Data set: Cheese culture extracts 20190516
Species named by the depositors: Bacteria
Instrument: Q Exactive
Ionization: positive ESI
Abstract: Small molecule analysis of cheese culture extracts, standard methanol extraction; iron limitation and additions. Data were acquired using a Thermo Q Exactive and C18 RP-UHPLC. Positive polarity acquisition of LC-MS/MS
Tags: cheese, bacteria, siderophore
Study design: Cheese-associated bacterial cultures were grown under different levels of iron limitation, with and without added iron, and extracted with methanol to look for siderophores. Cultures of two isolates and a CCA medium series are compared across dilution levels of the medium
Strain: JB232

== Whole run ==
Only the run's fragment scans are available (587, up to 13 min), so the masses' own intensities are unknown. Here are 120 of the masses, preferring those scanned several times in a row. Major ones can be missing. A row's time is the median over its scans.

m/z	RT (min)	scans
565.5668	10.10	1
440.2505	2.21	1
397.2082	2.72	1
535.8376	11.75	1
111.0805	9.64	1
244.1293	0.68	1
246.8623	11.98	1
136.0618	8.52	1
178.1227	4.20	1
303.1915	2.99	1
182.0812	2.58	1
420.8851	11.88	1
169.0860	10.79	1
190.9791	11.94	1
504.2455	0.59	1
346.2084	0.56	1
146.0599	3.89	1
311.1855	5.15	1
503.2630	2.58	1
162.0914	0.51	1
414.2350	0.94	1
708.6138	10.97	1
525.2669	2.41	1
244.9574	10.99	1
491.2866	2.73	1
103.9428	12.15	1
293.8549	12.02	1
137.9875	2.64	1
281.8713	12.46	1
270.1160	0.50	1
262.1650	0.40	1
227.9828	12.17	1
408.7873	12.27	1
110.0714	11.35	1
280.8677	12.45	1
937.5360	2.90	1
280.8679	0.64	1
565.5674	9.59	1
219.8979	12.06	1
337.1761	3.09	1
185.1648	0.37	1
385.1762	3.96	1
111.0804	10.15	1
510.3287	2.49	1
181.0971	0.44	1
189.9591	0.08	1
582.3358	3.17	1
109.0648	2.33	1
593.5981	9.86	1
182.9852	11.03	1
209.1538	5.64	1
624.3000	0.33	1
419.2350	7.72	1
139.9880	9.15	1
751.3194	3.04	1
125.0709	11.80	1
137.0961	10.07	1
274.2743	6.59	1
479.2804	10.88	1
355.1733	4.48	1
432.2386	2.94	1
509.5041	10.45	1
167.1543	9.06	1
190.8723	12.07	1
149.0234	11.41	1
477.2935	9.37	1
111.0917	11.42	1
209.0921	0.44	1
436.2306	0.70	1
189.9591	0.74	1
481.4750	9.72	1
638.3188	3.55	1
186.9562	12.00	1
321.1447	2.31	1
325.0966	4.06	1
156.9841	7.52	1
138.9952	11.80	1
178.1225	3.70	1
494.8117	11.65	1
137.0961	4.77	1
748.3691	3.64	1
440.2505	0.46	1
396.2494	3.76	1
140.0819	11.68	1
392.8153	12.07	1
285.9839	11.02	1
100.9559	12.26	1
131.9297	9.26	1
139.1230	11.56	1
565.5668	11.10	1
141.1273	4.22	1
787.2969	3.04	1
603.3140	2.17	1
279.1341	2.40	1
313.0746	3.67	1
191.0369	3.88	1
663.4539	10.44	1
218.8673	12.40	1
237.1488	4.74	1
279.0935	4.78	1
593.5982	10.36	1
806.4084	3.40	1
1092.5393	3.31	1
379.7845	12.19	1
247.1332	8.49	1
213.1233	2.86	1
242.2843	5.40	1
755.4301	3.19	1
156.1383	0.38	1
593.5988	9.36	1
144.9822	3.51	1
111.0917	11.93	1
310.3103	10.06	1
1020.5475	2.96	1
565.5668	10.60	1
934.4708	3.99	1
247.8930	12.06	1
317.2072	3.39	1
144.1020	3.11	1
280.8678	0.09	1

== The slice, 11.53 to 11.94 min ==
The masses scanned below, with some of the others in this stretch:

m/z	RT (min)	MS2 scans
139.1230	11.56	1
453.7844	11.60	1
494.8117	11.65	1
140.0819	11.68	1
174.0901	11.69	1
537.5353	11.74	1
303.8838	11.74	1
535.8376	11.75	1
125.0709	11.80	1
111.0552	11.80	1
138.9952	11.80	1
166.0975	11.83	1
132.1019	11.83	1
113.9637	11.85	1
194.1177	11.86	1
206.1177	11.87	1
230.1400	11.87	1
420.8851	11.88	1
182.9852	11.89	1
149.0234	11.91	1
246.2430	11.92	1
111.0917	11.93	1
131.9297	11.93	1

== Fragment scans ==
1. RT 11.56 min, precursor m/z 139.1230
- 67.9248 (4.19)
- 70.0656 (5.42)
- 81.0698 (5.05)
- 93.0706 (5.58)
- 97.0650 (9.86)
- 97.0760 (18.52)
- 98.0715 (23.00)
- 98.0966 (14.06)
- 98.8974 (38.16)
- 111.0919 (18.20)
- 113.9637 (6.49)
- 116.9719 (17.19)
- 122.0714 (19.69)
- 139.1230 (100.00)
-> Tentative composition C8H15N2+. This spectrum alone may not be enough to confirm it.

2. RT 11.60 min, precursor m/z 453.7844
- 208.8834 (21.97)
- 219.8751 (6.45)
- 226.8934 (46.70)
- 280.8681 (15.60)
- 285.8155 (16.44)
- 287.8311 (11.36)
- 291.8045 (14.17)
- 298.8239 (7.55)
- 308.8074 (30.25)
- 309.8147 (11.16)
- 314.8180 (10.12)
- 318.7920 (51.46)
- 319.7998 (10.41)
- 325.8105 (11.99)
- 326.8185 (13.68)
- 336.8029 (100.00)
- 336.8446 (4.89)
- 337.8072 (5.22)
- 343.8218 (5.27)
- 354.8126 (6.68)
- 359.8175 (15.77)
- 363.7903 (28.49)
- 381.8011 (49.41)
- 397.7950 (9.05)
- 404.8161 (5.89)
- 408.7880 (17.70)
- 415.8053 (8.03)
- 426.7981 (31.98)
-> Likely inorganic or metal-containing ion. Confidence 0.80.

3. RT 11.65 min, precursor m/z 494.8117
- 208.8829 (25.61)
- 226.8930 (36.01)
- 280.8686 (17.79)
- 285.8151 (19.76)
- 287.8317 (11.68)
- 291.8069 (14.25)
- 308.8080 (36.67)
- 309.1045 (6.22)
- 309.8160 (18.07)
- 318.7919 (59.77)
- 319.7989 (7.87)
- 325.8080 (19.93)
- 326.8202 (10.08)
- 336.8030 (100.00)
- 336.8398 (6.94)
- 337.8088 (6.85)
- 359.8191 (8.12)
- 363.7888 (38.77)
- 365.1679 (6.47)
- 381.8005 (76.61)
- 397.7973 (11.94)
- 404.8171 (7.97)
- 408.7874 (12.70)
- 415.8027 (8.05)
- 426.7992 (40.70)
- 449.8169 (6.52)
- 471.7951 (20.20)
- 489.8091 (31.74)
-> Likely inorganic or metal-containing ion. Confidence 0.80.

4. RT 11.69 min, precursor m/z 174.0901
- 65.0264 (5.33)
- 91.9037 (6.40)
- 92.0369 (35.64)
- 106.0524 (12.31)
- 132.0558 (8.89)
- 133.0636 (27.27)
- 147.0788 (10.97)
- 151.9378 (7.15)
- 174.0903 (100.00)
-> Losses from the precursor: HCN to 147.0788. By mass alone: 132.0558 C7H6N3+.

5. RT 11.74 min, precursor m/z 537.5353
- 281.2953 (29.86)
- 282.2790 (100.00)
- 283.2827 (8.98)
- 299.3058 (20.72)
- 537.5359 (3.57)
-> Tentatively N-[2-(hexadecanoylamino)ethyl]hexadecanamide, CCCCCCCCCCCCCCCC(=O)NCCNC(=O)CCCCCCCCCCCCCCC or a related isomer (C34H68N2O2, [M+H]+). Confidence 0.68. Class: Fatty Acyls.
Annotated peaks: 281.2953 = C18H37N2+; 282.2790 = C18H36NO+; 299.3058 = C18H39N2O+; 537.5359 = C34H69N2O2+ precursor

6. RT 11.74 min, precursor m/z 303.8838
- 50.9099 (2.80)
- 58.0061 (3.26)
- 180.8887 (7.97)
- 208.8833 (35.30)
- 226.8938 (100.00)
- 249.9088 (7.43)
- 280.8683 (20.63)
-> Likely inorganic or metal-containing ion. Confidence 0.80.

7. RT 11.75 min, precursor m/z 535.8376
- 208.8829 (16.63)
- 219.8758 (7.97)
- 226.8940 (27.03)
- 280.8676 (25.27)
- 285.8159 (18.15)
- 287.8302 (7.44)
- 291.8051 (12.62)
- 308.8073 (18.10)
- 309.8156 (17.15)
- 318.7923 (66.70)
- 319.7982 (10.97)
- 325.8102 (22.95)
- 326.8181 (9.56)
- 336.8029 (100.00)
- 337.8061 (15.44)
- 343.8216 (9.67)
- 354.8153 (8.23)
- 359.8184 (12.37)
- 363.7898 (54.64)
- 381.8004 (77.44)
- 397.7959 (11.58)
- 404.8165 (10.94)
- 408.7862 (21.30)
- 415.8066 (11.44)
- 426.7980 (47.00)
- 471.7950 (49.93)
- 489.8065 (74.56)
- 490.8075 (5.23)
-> Likely inorganic or metal-containing ion. Confidence 0.80.

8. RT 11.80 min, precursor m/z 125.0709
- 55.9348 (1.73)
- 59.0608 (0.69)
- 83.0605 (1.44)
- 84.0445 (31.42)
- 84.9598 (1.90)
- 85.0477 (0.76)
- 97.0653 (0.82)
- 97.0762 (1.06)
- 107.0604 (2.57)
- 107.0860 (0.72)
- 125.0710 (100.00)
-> Composition C6H9N2O+; not identified further. Confidence 1.00.
Annotated peaks: 83.0605 = C4H7N2+ (C2H2O lost); 84.0445 = C4H6NO+ (C2H3N lost); 107.0604 = C6H7N2+ (H2O lost); 125.0710 = C6H9N2O+ precursor

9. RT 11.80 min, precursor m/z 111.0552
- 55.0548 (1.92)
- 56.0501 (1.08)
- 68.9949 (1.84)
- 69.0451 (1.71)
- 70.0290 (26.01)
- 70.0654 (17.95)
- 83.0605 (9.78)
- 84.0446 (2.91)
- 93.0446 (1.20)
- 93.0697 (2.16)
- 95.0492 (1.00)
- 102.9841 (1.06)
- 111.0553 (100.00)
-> Composition C5H7N2O+; not identified further. Confidence 1.00.
Annotated peaks: 55.0548 = C4H7+ (CN2O lost); 56.0501 = C3H6N+ (C2HNO lost); 69.0451 = C3H5N2+ (C2H2O lost); 70.0290 = C3H4NO+ (C2H3N lost); 83.0605 = C4H7N2+ (CO lost); 84.0446 = C4H6NO+ (HCN lost); 93.0446 = C5H5N2+ (H2O lost); 111.0553 = C5H7N2O+ precursor

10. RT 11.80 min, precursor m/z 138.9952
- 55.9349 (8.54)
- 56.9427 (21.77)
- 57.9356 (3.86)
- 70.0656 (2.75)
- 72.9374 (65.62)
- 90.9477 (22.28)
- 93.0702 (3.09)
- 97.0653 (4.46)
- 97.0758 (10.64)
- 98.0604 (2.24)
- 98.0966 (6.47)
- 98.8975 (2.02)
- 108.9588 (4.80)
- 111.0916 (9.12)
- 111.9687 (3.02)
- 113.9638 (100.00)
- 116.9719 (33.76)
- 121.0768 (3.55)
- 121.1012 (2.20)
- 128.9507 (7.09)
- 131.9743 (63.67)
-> Likely inorganic or metal-containing ion. Confidence 0.80.

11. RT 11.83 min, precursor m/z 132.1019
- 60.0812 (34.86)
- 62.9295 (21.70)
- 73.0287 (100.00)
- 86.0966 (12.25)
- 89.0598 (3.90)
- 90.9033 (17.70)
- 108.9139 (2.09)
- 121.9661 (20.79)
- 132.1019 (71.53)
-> C6H14NO2+; most likely C6H14NO2 as [M]+. No structure assigned. Confidence 0.78. Class: Organonitrogen compounds.
Annotated peaks: 60.0812 = C3H10N+ (C3H4O2 lost); 73.0287 = C3H5O2+ (C3H9N lost); 86.0966 = C5H12N+ (CH2O2 lost); 132.1019 = C6H14NO2+ precursor
Chance of each structure: 2-formyloxyethyl(trimethyl)azanium, C[N+](C)(C)CCOC=O as [M]+: 44%; Beta-alanine betaine, C[N+](C)(C)CCC(=O)[O-] as [M+H]+: 11%; something else: 45%

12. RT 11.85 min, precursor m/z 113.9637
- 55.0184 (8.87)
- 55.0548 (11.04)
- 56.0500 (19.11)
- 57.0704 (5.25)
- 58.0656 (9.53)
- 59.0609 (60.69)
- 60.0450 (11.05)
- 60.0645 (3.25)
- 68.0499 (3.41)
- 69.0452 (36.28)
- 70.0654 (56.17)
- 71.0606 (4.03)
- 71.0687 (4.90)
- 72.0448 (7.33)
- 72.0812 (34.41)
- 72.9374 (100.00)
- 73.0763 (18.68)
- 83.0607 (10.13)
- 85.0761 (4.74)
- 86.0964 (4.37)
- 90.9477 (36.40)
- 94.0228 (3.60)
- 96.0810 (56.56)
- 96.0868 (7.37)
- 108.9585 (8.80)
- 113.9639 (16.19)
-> Likely iron adduct ion: FeC2H4NO+. This scan alone may not settle the call. Confidence 0.95.

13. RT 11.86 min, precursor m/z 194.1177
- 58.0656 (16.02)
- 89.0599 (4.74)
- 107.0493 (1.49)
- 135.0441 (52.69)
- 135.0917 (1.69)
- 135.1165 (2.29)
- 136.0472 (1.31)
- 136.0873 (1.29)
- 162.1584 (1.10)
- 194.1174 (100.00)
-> Tentatively (4-carboxyphenyl)methyl-trimethylazanium, C[N+](C)(C)Cc1ccc(C(=O)O)cc1 or a related isomer (C11H16NO2, [M]+). Confidence 0.52.
Annotated peaks: 58.0656 = C3H8N+; 135.0441 = C8H7O2+ (C3H9N lost); 135.1165 = C10H15+ (CHNO2 lost); 194.1174 = C11H16NO2+ precursor
Chance of each structure for C11H16NO2 [M]+: (4-carboxyphenyl)methyl-trimethylazanium, C[N+](C)(C)Cc1ccc(C(=O)O)cc1: 34%; (3-carboxyphenyl)methyl-trimethylazanium, C[N+](C)(C)Cc1cccc(C(=O)O)c1: 6%; something else: 60%

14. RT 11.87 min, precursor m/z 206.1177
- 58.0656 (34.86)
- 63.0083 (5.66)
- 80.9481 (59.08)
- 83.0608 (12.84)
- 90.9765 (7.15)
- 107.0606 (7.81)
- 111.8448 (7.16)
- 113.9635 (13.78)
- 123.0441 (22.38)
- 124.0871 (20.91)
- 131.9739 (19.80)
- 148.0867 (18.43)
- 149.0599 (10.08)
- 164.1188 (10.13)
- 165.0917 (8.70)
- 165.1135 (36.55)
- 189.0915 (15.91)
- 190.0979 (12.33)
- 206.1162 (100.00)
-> Losses from the precursor: NH3 to 189.0915. By mass alone: 165.1135 C8H13N4+, 164.1188 C9H14N3+, 148.0867 C8H10N3+, 123.0441 C7H7O2+, 83.0608 C4H7N2+, 58.0656 C3H8N+.

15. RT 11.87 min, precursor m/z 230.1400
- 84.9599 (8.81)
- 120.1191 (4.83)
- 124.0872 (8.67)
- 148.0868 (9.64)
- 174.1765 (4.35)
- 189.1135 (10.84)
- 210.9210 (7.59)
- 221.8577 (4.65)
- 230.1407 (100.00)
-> Composition C12H16N5+; not identified further. This scan alone may not settle the call.

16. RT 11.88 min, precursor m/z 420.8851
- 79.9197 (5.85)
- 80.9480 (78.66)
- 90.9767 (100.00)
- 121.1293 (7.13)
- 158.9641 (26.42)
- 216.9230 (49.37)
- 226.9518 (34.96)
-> Likely inorganic or metal-containing ion. Confidence 0.80.

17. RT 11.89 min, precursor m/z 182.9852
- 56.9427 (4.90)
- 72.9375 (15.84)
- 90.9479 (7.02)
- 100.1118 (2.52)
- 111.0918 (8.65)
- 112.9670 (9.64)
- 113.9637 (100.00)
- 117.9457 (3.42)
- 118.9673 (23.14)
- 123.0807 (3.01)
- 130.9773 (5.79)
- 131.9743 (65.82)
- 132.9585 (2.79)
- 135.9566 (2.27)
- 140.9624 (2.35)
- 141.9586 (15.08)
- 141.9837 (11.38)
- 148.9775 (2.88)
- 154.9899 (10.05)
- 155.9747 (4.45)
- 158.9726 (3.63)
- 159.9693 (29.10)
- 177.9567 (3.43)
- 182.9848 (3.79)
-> Likely inorganic or metal-containing ion. Confidence 0.80.

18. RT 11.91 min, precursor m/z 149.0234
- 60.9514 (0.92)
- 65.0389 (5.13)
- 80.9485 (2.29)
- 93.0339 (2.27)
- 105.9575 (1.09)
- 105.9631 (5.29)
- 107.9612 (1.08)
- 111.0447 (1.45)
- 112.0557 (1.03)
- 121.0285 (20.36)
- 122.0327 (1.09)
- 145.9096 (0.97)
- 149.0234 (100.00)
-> Composition C8H5O3+; not identified further. Confidence 1.00.
Annotated peaks: 65.0389 = C5H5+ (C3O3 lost); 93.0339 = C6H5O+ (C2O2 lost); 121.0285 = C7H5O2+ (CO lost); 149.0234 = C8H5O3+ precursor

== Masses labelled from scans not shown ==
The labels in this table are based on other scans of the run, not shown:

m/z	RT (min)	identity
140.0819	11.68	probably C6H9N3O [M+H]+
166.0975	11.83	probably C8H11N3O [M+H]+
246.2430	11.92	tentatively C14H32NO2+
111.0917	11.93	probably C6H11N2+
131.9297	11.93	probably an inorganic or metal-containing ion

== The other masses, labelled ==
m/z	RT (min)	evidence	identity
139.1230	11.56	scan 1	tentatively C8H15N2+
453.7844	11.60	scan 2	probably an inorganic or metal-containing ion
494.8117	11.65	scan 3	probably an inorganic or metal-containing ion
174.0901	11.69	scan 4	no label
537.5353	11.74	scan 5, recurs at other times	tentatively N-[2-(hexadecanoylamino)ethyl]hexadecanamide or an isomer, C34H68N2O2 [M+H]+, usually a lab contaminant (perhaps background, or a peak's tail)
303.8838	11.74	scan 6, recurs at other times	probably an inorganic or metal-containing ion (perhaps background, or a peak's tail)
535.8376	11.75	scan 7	probably an inorganic or metal-containing ion
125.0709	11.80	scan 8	C6H9N2O+
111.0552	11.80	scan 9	C5H7N2O+
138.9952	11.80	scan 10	probably an inorganic or metal-containing ion
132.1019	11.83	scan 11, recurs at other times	probably C6H14NO2 [M]+ (perhaps background, or a peak's tail)
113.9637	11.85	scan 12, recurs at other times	probably an iron adduct ion (perhaps background, or a peak's tail)
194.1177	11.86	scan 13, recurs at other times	tentatively (4-carboxyphenyl)methyl-trimethylazanium or an isomer, C11H16NO2 [M]+, usually a lab contaminant (perhaps background, or a peak's tail)
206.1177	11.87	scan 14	no label
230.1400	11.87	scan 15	probably C12H16N5+
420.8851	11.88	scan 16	probably an inorganic or metal-containing ion
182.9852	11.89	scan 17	probably an inorganic or metal-containing ion
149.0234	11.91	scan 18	C8H5O3+